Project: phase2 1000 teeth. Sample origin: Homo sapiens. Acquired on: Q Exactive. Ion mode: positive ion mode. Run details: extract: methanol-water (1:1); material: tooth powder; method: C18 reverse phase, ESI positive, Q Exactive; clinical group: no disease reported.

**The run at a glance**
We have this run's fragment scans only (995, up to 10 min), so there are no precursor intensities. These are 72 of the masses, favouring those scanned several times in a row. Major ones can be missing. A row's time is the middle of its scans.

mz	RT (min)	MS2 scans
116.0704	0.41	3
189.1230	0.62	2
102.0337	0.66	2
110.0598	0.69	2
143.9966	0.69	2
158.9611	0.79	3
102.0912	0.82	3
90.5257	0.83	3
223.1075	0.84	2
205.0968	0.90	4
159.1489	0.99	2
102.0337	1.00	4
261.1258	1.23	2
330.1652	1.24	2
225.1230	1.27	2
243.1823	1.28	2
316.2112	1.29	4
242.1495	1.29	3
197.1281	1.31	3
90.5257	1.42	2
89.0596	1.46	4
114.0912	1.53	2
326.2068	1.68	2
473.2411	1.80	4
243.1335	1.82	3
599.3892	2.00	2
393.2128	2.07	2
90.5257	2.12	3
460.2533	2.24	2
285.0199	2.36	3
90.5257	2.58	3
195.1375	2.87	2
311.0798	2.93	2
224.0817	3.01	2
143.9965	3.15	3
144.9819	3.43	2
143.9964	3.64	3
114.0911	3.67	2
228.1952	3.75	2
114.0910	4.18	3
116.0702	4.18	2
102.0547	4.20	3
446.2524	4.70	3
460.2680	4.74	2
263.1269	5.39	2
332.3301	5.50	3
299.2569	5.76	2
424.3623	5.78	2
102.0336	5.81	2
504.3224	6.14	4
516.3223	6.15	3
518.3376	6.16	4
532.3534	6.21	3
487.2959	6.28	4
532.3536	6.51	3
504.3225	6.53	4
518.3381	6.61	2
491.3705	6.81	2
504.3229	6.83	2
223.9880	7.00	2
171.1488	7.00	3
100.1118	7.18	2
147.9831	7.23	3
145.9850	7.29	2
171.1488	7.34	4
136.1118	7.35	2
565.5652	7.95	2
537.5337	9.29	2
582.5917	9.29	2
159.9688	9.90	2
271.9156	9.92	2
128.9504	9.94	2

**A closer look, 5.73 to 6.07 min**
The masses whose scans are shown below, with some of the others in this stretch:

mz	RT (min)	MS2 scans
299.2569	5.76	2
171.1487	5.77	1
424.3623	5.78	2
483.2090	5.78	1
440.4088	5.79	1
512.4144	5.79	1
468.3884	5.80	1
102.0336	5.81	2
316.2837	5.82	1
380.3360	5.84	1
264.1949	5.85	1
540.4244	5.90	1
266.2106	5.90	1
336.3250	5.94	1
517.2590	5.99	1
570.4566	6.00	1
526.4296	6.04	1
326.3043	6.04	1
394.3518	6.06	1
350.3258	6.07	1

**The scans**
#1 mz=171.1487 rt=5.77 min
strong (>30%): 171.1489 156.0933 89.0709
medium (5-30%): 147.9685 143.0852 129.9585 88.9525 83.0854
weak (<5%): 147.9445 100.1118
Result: C9H19N2O+; most likely C9H18N2O as [M+H]+. No structure assigned.
Fragment ions: 83.0854 C6H11+ (C3H8N2O lost); 89.0709 C3H9N2O+ (C6H10 lost); 100.1118 C6H14N+ (C3H5NO lost); 171.1489 C9H19N2O+ precursor
Structure candidates for C9H18N2O [M+H]+, most likely first: 2-amino-N-cyclohexylpropanamide, CC(N)C(=O)NC1CCCCC1 0.10; something else 0.90

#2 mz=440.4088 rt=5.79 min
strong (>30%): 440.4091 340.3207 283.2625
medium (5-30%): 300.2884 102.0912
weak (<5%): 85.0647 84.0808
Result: C27H54NO3+; most likely C27H53NO3 as [M+H]+. No structure assigned. Likely class: Fatty Acyls.
Fragment ions: 84.0808 C5H10N+; 85.0647 C5H9O+; 102.0912 C5H12NO+; 283.2625 C18H35O2+; 300.2884 C18H38NO2+; 340.3207 C21H42NO2+; 440.4091 C27H54NO3+ precursor
Structure candidates for C27H53NO3 [M+H]+, most likely first: CCCCCCCCCCCCCCCC(=O)OCCN1C(C)(C)CC(O)CC1(C)C (in silico) 0.20; something else 0.80

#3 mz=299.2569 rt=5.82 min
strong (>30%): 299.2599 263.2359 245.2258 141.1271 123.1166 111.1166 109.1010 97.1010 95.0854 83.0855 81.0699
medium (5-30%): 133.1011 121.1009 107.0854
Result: The ion is C18H35O3+.
Fragment ions: 81.0699 C6H9+; 83.0855 C6H11+; 95.0854 C7H11+; 97.1010 C7H13+; 107.0854 C8H11+; 109.1010 C8H13+; 111.1166 C8H15+; 121.1009 C9H13+; 123.1166 C9H15+; 133.1011 C10H13+; 141.1271 C9H17O+; 245.2258 C18H29+ (3 H2O lost); 263.2359 C18H31O+ (2 H2O lost); 299.2599 C18H35O3+ precursor

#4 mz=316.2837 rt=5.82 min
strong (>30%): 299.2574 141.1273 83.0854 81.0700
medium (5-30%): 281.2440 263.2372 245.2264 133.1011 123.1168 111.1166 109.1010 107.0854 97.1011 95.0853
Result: C18H38NO3+; most likely C18H34O3 as [M+NH4]+. No structure assigned. Likely class: Fatty Acyls.
Fragment ions: 81.0700 C6H9+; 83.0854 C6H11+; 95.0853 C7H11+; 97.1011 C7H13+; 107.0854 C8H11+; 109.1010 C8H13+; 111.1166 C8H15+; 123.1168 C9H15+; 133.1011 C10H13+; 141.1273 C9H17O+; 245.2264 C18H29+; 263.2372 C18H31O+ (2 H2O + NH3 lost); 299.2574 C18H35O3+ (NH3 lost)
Structure candidates for C18H34O3 [M+NH4]+, most likely first: FA 18:1+1O, CCCCCCCCC1OC1CCCCCCCC(=O)O 0.29; 10-Oxooctadecanoic acid, CCCCCCCCC(=O)CCCCCCCCC(=O)O 0.25; 9-Oxooctadecanoic acid, CCCCCCCCCC(=O)CCCCCCCC(=O)O 0.04; something else 0.42

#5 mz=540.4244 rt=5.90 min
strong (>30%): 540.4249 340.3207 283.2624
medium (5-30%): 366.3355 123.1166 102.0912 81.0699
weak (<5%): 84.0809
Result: The ion is C31H58NO6+. Likely class: Fatty Acyls.
Fragment ions: 81.0699 C6H9+; 84.0809 C5H10N+; 102.0912 C5H12NO+; 123.1166 C9H15+; 283.2624 C18H35O2+; 340.3207 C21H42NO2+; 366.3355 C23H44NO2+; 540.4249 C31H58NO6+ precursor

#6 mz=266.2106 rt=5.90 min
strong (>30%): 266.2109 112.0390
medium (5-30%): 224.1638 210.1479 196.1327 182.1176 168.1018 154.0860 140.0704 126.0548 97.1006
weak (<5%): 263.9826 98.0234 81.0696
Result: The ion is C16H28NO2+.
Fragment ions: 81.0696 C6H9+; 97.1006 C7H13+; 98.0234 C4H4NO2+; 112.0390 C5H6NO2+; 126.0548 C6H8NO2+; 140.0704 C7H10NO2+; 154.0860 C8H12NO2+; 168.1018 C9H14NO2+ (C7H14 lost); 182.1176 C10H16NO2+ (C6H12 lost); 196.1327 C11H18NO2+ (C5H10 lost); 210.1479 C12H20NO2+ (C4H8 lost); 224.1638 C13H22NO2+ (C3H6 lost); 266.2109 C16H28NO2+ precursor

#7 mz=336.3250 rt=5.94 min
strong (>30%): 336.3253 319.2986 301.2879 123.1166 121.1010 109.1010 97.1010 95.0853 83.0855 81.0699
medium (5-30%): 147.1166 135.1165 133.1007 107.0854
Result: C22H42NO+; most likely C22H41NO as [M+H]+. No structure assigned.
Fragment ions: 81.0699 C6H9+; 83.0855 C6H11+; 95.0853 C7H11+; 97.1010 C7H13+; 107.0854 C8H11+; 109.1010 C8H13+; 121.1010 C9H13+; 123.1166 C9H15+; 133.1007 C10H13+; 135.1165 C10H15+; 147.1166 C11H15+; 301.2879 C22H37+ (H2O + NH3 lost); 319.2986 C22H39O+ (NH3 lost); 336.3253 C22H42NO+ precursor

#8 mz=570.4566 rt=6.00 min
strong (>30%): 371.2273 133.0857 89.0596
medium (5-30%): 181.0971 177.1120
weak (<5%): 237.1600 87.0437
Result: C29H64NO9+; most likely C29H60O9 as [M+NH4]+. No structure assigned.
Fragment ions: 87.0437 C4H7O2+; 89.0596 C4H9O2+; 133.0857 C6H13O3+; 177.1120 C8H17O4+; 371.2273 C16H35O9+
Structure candidates for C29H60O9 [M+NH4]+, most likely first: CCCCCCCCCCCC(C)OCCOCCOCCOCCOCCOCCOCCOCCO 0.26; CCCCCCCCCCCCCOCCOCCOCCOCCOCCOCCOCCOCCO 0.14; CCCCCCCCCCC(CC)OCCOCCOCCOCCOCCOCCOCCOCCO (in silico) 0.04; CCCCCCC(CCCCCC)OCCOCCOCCOCCOCCOCCOCCOCCO (in silico) 0.03; something else 0.53

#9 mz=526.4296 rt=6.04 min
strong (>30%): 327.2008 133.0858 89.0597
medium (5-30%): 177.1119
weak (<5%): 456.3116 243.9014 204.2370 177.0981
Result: C27H60NO8+; most likely C27H56O8 as [M+NH4]+. No structure assigned. Likely class: Organooxygen compounds.
Fragment ions: 327.2008 C14H31O8+
Structure candidates for C27H56O8 [M+NH4]+, most likely first: CCCCCCCCCCCCCOCCOCCOCCOCCOCCOCCOCCO 0.19; CCCCCCCCCCCC(C)OCCOCCOCCOCCOCCOCCOCCO (in silico) 0.10; something else 0.71

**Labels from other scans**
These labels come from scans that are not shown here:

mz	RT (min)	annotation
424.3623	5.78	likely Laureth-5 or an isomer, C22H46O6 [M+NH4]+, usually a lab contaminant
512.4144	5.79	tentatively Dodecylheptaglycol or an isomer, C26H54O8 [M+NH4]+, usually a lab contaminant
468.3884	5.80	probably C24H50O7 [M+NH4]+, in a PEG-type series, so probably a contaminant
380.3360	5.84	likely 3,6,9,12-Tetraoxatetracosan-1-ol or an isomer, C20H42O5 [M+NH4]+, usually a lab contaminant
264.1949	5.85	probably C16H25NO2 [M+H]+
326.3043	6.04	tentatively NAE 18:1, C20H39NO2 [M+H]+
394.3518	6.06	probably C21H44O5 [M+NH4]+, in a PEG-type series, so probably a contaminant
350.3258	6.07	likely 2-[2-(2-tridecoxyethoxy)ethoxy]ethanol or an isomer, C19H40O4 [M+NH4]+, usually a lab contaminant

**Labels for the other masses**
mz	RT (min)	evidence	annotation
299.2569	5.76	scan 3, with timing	probably [M+H]+ of the molecule that gives 316.2837 (C18H34O3)
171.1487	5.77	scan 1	probably C9H18N2O [M+H]+
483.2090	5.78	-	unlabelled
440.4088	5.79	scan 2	probably C27H53NO3 [M+H]+
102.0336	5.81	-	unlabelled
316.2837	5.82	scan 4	probably C18H34O3 [M+NH4]+
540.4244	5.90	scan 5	C31H58NO6+
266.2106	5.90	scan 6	C16H28NO2+
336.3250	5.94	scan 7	probably C22H41NO [M+H]+
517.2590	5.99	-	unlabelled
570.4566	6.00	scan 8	probably C29H60O9 [M+NH4]+, in a PEG-type series, so probably a contaminant
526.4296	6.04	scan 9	probably C27H56O8 [M+NH4]+, in a PEG-type series, so probably a contaminant

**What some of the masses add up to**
- At 5.82 min, 2 masses probably come from one molecule, C18H34O3: 316.2837 [M+NH4]+ and 299.2569 [M+H]+.